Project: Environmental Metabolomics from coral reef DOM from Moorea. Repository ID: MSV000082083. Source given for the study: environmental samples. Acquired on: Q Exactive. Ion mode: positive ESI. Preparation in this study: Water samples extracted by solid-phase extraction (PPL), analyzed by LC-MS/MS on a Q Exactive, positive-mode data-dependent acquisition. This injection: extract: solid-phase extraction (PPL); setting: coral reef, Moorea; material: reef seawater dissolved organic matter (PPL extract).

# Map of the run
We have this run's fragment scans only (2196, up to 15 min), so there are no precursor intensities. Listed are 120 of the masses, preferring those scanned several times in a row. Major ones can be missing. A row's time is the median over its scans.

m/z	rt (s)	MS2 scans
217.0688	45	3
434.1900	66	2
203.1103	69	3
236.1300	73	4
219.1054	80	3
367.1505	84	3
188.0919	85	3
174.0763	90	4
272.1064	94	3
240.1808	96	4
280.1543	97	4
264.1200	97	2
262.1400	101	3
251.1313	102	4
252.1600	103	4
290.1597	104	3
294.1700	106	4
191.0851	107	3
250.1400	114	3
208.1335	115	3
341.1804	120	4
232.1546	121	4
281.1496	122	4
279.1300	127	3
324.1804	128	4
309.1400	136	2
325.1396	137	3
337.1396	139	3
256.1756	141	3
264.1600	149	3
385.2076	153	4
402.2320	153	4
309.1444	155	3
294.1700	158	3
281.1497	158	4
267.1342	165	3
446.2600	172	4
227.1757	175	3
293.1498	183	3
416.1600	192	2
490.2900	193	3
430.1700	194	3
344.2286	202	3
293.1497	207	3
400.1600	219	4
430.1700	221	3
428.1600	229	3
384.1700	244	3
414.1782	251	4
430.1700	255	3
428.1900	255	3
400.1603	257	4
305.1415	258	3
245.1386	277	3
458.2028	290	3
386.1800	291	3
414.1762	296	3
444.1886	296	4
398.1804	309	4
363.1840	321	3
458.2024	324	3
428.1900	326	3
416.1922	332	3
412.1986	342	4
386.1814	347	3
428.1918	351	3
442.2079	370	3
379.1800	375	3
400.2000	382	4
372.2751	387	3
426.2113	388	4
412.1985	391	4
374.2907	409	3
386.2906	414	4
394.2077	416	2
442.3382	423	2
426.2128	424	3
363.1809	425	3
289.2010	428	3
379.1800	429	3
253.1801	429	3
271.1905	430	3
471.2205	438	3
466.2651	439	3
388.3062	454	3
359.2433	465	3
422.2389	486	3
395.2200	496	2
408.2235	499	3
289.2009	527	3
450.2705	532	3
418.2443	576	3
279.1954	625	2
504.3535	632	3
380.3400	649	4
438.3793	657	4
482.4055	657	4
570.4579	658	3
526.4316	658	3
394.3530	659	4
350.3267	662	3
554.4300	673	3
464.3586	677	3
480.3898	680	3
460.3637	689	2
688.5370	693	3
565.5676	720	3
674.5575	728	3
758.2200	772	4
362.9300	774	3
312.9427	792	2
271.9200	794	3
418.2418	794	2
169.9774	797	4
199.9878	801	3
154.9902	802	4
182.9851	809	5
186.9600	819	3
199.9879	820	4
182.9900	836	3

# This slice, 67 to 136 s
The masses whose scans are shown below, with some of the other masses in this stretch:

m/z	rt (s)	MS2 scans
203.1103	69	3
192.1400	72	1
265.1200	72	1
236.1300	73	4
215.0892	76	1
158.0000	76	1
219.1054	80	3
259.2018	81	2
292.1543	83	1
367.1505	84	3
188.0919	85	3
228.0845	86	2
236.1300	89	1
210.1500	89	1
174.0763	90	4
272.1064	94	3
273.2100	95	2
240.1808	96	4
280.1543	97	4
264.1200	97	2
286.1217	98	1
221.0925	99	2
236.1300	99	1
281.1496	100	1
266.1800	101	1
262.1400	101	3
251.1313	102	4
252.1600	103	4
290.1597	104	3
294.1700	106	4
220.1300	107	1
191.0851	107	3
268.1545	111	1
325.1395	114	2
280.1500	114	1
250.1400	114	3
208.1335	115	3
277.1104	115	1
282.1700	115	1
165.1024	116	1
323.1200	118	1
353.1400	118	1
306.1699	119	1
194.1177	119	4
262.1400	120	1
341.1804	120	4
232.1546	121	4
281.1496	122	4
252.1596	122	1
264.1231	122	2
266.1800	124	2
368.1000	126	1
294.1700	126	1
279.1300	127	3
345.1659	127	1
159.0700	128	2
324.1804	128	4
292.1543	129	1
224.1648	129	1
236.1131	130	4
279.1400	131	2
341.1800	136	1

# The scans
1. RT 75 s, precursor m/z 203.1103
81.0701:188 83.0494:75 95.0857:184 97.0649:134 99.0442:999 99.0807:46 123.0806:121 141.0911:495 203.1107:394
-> Tentative composition C10H19O2S+.
Peaks:
- 81.0701 = C6H9+ loss of C4H10O2S
- 83.0494 = C5H7O+ loss of C5H12OS
- 95.0857 = C7H11+ loss of C3H8O2S
- 97.0649 = C6H9O+ loss of C4H10OS
- 99.0442 = C5H7O2+ loss of C5H12S
- 99.0807 = C6H11O+ loss of C4H8OS
- 123.0806 = C8H11O+
- 141.0911 = C8H13O2+ loss of C2H6S
- 203.1107 = precursor

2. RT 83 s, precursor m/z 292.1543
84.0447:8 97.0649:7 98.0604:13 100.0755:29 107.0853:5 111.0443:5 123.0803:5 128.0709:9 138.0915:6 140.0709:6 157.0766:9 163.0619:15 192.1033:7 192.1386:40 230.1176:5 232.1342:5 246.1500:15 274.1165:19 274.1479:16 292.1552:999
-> The ion is C16H22NO4+.
Peaks:
- 84.0447 = C4H6NO+
- 97.0649 = C6H9O+ loss of C10H13NO3
- 98.0604 = C5H8NO+ loss of C11H14O3
- 100.0755 = C5H10NO+ loss of C11H12O3
- 107.0853 = C8H11+ loss of C8H11NO4
- 111.0443 = C6H7O2+ loss of C10H15NO2
- 123.0803 = C8H11O+ loss of C8H11NO3
- 128.0709 = C6H10NO2+ loss of C10H12O2
- 138.0915 = C8H12NO+ loss of C8H10O3
- 140.0709 = C7H10NO2+ loss of C9H12O2
- 192.1386 = C12H18NO+ loss of C4H4O3
- 230.1176 = C14H16NO2+ loss of C2H6O2
- 232.1342 = C14H18NO2+ loss of C2H4O2
- 246.1500 = C15H20NO2+ loss of CH2O2
- 292.1552 = precursor
Ranked candidates for C16H21NO4 [M+H]+:
- O=C1CC2CC3C(=O)C4(O)N5CCCC13C4(C2)C(O)CC5 (0.22)
- none of these (0.78)

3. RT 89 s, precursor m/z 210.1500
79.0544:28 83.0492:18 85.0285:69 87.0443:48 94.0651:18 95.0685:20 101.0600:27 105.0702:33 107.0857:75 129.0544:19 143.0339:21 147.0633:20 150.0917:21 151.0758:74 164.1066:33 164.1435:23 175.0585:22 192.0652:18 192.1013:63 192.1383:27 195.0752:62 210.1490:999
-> The ion is C12H20NO2+.
Peaks:
- 79.0544 = C6H7+ loss of C6H13NO2
- 83.0492 = C5H7O+ loss of C7H13NO
- 85.0285 = C4H5O2+ loss of C8H15N
- 87.0443 = C4H7O2+ loss of C8H13N
- 94.0651 = C6H8N+ loss of C6H12O2
- 101.0600 = C5H9O2+ loss of C7H11N
- 105.0702 = C8H9+ loss of C4H11NO2
- 107.0857 = C8H11+ loss of C4H9NO2
- 150.0917 = C9H12NO+ loss of C3H8O
- 151.0758 = C9H11O2+ loss of C3H9N
- 164.1066 = C10H14NO+ loss of C2H6O
- 164.1435 = C11H18N+ loss of CH2O2
- 192.1383 = C12H18NO+ loss of H2O
- 210.1490 = precursor

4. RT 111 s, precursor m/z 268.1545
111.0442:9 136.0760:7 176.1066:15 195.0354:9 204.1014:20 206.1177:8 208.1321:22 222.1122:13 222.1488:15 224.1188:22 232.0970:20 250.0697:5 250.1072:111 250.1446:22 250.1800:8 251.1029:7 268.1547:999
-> The ion is C14H22NO4+.

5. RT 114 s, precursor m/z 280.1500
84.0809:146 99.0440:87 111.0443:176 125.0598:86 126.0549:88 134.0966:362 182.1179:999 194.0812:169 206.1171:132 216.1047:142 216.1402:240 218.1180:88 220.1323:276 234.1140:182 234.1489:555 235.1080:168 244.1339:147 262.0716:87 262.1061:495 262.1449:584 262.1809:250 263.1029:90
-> Fragments with one fitting formula: 134.0966 C9H12N+, 126.0549 C6H8NO2+, 99.0440 C5H7O2+, 84.0809 C5H10N+. No formula scored well. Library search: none.

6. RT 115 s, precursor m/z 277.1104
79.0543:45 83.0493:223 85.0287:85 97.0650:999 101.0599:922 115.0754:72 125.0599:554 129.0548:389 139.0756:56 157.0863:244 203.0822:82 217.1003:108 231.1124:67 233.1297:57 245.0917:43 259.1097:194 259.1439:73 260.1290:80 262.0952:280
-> Fragments with one fitting formula: 157.0863 C8H13O3+, 139.0756 C8H11O2+, 129.0548 C6H9O3+, 125.0599 C7H9O2+, 115.0754 C6H11O2+, 101.0599 C5H9O2+, 97.0650 C6H9O+, 85.0287 C4H5O2+, 83.0493 C5H7O+. Ranked ion formulas (unconfirmed): C12H21O5S+, score 0.44. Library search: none.

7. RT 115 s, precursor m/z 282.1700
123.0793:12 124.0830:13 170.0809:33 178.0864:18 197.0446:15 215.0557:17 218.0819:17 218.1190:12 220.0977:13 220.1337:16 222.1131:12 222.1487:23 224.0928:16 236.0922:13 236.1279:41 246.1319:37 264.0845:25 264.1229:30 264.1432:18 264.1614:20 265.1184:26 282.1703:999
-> Likely formula C15H23NO4 ([M+H]+, ion C15H24NO4+).

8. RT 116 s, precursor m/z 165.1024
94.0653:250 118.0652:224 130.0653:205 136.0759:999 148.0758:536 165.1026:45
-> [M+H]+ of C9H12N2O, probably Kynuramine, NCCC(=O)c1ccccc1N. Likely class: Organooxygen compounds.
Peaks:
- 94.0653 = C6H8N+ loss of C3H5NO
- 118.0652 = C8H8N+ loss of CH5NO
- 130.0653 = C9H8N+ loss of H2O + NH3
- 136.0759 = C8H10NO+ loss of CH3N
- 148.0758 = C9H10NO+ loss of NH3
- 165.1026 = precursor
Ranked candidates for C9H12N2O [M+H]+:
- Kynuramine, NCCC(=O)c1ccccc1N (0.80)
- none of these (0.20)

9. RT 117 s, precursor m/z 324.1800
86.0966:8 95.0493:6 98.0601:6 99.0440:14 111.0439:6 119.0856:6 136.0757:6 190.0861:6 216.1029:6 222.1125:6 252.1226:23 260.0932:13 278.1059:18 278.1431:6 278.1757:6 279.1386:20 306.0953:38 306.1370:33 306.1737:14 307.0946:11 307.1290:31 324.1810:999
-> Tentative composition C17H26NO5+. Another ion of the same compound would help confirm this.

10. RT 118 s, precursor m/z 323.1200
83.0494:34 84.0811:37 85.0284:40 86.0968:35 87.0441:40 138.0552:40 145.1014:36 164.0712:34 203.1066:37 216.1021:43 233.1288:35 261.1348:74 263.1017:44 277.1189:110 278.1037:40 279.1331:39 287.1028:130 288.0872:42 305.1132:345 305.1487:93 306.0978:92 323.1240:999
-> Fragments with one fitting formula: 145.1014 C11H13+, 138.0552 C7H8NO2+, 87.0441 C4H7O2+, 86.0968 C5H12N+, 85.0284 C4H5O2+, 84.0811 C5H10N+, 83.0494 C5H7O+. No formula scored well. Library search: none.

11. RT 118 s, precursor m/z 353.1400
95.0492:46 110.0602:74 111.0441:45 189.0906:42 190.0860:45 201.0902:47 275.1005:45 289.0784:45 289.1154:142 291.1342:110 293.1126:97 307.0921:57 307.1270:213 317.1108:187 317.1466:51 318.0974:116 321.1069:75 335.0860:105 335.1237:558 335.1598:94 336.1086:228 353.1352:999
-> Reads as metal adduct ion.

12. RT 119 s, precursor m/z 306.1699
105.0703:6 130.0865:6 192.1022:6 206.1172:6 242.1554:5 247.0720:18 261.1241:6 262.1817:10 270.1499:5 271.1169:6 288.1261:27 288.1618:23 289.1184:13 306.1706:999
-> The ion is C17H24NO4+. This scan alone may not settle the call.

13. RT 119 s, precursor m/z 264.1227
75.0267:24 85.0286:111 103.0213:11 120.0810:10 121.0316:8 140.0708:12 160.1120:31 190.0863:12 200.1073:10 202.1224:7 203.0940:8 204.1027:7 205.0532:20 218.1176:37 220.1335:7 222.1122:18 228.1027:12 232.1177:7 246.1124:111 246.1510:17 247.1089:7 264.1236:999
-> Tentative composition C14H18NO4+. This scan alone may not settle the call.
Peaks:
- 85.0286 = C4H5O2+ loss of C10H13NO2
- 120.0810 = C8H10N+ loss of C6H8O4
- 140.0708 = C7H10NO2+ loss of C7H8O2
- 160.1120 = C11H14N+ loss of C3H4O4
- 190.0863 = C11H12NO2+ loss of C3H6O2
- 200.1073 = C13H14NO+ loss of CH2O2 + H2O
- 202.1224 = C13H16NO+ loss of CH2O3
- 204.1027 = C12H14NO2+ loss of C2H4O2
- 218.1176 = C13H16NO2+ loss of CH2O2
- 220.1335 = C13H18NO2+ loss of CO2
- 222.1122 = C12H16NO3+ loss of C2H2O
- 228.1027 = C14H14NO2+ loss of 2 H2O
- 246.1124 = C14H16NO3+ loss of H2O
- 264.1236 = precursor

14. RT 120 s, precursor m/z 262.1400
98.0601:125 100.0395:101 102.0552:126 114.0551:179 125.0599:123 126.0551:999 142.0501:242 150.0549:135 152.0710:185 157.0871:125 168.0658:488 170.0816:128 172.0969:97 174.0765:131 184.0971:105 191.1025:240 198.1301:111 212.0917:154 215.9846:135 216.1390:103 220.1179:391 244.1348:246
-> Fragments with one fitting formula: 174.0765 C7H12NO4+, 172.0969 C8H14NO3+, 170.0816 C8H12NO3+, 168.0658 C8H10NO3+, 152.0710 C8H10NO2+, 142.0501 C6H8NO3+, 126.0551 C6H8NO2+, 125.0599 C7H9O2+, 114.0551 C5H8NO2+, 102.0552 C4H8NO2+, 100.0395 C4H6NO2+, 98.0601 C5H8NO+. No formula scored well. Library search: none.

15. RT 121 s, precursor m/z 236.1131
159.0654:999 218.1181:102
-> [M+NH4]+ of C9H14O6, probably triacetin, CC(=O)OCC(COC(C)=O)OC(C)=O.
Peaks:
- 159.0654 = C7H11O4+ loss of C2H7NO2
Ranked candidates for C9H14O6 [M+NH4]+:
- triacetin, CC(=O)OCC(COC(C)=O)OC(C)=O (0.81)
- 1,1-diacetyloxypropan-2-yl acetate, CC(=O)OC(C)C(OC(C)=O)OC(C)=O (0.04)
- none of these (0.15)

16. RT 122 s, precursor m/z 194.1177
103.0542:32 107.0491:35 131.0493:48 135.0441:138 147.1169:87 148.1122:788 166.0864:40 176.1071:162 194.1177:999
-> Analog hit: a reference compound | CCNC(Cc1ccc(O)c(O)c1)C(=O)O | [M+H]+ | delta -31.9898 | -O2. Formula C11H15NO2, [M+H]+. Treat the relationship as a lead only.
Peaks:
- 103.0542 = C8H7+ loss of C3H9NO2
- 107.0491 = C7H7O+ loss of C4H9NO
- 131.0493 = C9H7O+
- 135.0441 = C8H7O2+ loss of C3H9N
- 148.1122 = C10H14N+ loss of CH2O2
- 176.1071 = C11H14NO+ loss of H2O
- 194.1177 = precursor

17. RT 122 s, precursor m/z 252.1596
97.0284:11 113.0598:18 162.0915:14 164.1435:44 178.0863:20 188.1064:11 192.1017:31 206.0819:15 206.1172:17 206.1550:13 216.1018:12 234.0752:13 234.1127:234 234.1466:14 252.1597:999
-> Tentative composition C14H22NO3+.

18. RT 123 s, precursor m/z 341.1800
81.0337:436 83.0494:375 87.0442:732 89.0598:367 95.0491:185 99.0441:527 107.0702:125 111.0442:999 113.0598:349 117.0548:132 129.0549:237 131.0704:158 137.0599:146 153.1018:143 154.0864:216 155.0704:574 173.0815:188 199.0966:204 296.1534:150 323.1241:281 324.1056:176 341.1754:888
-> Fragments with one fitting formula: 173.0815 C8H13O4+, 155.0704 C8H11O3+, 154.0864 C8H12NO2+, 137.0599 C8H9O2+, 131.0704 C6H11O3+, 129.0549 C6H9O3+, 117.0548 C5H9O3+, 113.0598 C6H9O2+, 111.0442 C6H7O2+, 107.0702 C4H11O3+, 99.0441 C5H7O2+, 95.0491 C6H7O+, 89.0598 C4H9O2+, 87.0442 C4H7O2+, 83.0494 C5H7O+, 81.0337 C5H5O+. Ranked ion formulas (unconfirmed): C14H29O9+, score 0.09. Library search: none.

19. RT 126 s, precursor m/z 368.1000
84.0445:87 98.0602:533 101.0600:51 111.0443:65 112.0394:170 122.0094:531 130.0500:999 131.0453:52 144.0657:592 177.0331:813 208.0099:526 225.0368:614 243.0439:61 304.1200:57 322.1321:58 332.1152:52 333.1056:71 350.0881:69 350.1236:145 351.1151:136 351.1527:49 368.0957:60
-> Fragments with one fitting formula: 144.0657 C6H10NO3+, 130.0500 C5H8NO3+, 112.0394 C5H6NO2+, 111.0443 C6H7O2+, 101.0600 C5H9O2+, 98.0602 C5H8NO+, 84.0445 C4H6NO+. Ranked ion formulas (unconfirmed): C17H22NO4S2+, score 0.14. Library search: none.

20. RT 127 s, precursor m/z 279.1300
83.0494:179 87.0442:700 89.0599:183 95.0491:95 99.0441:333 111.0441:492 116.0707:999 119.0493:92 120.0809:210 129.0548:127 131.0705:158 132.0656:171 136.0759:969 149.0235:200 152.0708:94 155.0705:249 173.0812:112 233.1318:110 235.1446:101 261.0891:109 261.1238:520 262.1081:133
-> Fragments with one fitting formula: 173.0812 C8H13O4+, 155.0705 C8H11O3+, 152.0708 C8H10NO2+, 136.0759 C8H10NO+, 132.0656 C5H10NO3+, 131.0705 C6H11O3+, 129.0548 C6H9O3+, 120.0809 C8H10N+, 116.0707 C5H10NO2+, 111.0441 C6H7O2+, 99.0441 C5H7O2+, 95.0491 C6H7O+, 89.0599 C4H9O2+, 87.0442 C4H7O2+, 83.0494 C5H7O+. Ranked ion formulas (unconfirmed): C9H19N4O6+, score 0.35. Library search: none.

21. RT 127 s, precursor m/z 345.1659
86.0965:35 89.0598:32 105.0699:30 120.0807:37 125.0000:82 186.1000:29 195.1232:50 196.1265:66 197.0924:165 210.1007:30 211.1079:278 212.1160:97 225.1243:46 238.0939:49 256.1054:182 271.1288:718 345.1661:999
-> Likely formula C15H24N2O7 ([M+H]+, ion C15H25N2O7+). Likely class: Carboxylic acids and derivatives.
Peaks:
- 86.0965 = C5H12N+
- 89.0598 = C4H9O2+
- 105.0699 = C8H9+
- 120.0807 = C8H10N+
- 195.1232 = C8H19O5+ loss of C7H6N2O2
- 197.0924 = C9H13N2O3+ loss of C6H12O4
- 211.1079 = C10H15N2O3+ loss of C5H10O4
- 212.1160 = C10H16N2O3+•
- 225.1243 = C11H17N2O3+ loss of C4H8O4
- 256.1054 = C11H16N2O5+•
- 271.1288 = C12H19N2O5+ loss of C3H6O2
- 345.1661 = precursor

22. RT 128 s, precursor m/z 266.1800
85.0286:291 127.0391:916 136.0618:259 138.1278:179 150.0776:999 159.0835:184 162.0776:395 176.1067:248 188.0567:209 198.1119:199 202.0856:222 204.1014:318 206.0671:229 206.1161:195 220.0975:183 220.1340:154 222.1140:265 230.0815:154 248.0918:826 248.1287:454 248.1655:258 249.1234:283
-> No formula scored well. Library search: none.

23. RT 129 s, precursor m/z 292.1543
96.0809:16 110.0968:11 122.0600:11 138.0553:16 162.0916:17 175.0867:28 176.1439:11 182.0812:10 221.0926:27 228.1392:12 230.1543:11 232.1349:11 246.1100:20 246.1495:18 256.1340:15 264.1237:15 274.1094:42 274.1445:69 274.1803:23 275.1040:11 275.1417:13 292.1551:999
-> Tentative composition C16H22NO4+.
Peaks:
- 96.0809 = C6H10N+ loss of C10H12O4
- 110.0968 = C7H12N+ loss of C9H10O4
- 122.0600 = C7H8NO+ loss of C9H14O3
- 138.0553 = C7H8NO2+ loss of C9H14O2
- 162.0916 = C10H12NO+ loss of C6H10O3
- 176.1439 = C12H18N+ loss of C4H4O4
- 182.0812 = C9H12NO3+ loss of C7H10O
- 228.1392 = C15H18NO+ loss of CH2O2 + H2O
- 230.1543 = C15H20NO+ loss of CH2O3
- 246.1495 = C15H20NO2+ loss of CH2O2
- 256.1340 = C16H18NO2+ loss of 2 H2O
- 264.1237 = C14H18NO4+ loss of C2H4
- 274.1445 = C16H20NO3+ loss of H2O
- 292.1551 = precursor

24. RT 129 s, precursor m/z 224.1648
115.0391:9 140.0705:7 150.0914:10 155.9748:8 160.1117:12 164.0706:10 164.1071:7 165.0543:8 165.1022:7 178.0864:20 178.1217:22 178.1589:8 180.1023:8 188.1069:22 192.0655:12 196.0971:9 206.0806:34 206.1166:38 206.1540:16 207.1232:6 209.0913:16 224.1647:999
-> Tentative composition C13H22NO2+.

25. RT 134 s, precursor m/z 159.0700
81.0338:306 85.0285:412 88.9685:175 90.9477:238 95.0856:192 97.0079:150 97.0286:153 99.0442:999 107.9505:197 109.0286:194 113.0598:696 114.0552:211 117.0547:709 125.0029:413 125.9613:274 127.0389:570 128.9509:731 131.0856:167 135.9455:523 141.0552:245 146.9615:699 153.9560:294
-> Reads as inorganic or metal-containing ion. This scan alone may not settle the call.

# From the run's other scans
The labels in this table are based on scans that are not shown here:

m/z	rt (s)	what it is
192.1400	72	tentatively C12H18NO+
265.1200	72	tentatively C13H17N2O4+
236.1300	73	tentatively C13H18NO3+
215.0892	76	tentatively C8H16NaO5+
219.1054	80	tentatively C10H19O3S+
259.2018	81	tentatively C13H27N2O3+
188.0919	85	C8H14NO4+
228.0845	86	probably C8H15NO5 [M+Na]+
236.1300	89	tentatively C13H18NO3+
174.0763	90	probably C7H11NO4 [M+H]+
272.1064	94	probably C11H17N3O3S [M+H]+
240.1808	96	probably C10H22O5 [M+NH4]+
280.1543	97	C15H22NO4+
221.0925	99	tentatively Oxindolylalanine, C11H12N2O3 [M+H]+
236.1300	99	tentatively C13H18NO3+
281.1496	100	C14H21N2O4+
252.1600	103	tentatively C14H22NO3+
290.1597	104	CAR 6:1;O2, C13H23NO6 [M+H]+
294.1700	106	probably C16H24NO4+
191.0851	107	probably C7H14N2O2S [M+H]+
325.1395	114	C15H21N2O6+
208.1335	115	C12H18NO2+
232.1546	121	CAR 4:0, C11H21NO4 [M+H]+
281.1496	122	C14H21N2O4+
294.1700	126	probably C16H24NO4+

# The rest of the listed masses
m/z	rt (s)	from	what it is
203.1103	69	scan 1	tentatively C10H19O2S+
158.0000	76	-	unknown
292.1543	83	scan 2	C16H22NO4+
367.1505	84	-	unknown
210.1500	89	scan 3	C12H20NO2+
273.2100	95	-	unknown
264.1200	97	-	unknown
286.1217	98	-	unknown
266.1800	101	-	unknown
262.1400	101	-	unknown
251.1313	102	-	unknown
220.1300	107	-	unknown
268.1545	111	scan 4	probably C14H22NO4+
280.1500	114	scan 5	unknown
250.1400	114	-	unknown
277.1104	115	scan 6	unknown
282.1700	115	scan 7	probably C15H23NO4 [M+H]+
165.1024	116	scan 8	likely Kynuramine, C9H12N2O [M+H]+
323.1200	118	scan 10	unknown
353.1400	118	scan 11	probably a metal adduct ion
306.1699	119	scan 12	probably C17H24NO4+
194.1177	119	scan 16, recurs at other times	probably C11H15NO2 [M+H]+ (perhaps background, or a peak's tail)
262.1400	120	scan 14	unknown
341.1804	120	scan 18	unknown
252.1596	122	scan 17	tentatively C14H22NO3+
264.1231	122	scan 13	tentatively C14H18NO4+
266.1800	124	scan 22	unknown
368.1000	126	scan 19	unknown
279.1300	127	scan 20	unknown
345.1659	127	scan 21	probably C15H24N2O7 [M+H]+
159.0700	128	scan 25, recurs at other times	probably an inorganic or metal-containing ion (perhaps background, or a peak's tail)
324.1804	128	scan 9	tentatively C17H26NO5+
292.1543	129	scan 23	tentatively C16H22NO4+
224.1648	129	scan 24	tentatively C13H22NO2+
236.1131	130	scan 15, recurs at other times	likely triacetin, C9H14O6 [M+NH4]+ (perhaps background, or a peak's tail)
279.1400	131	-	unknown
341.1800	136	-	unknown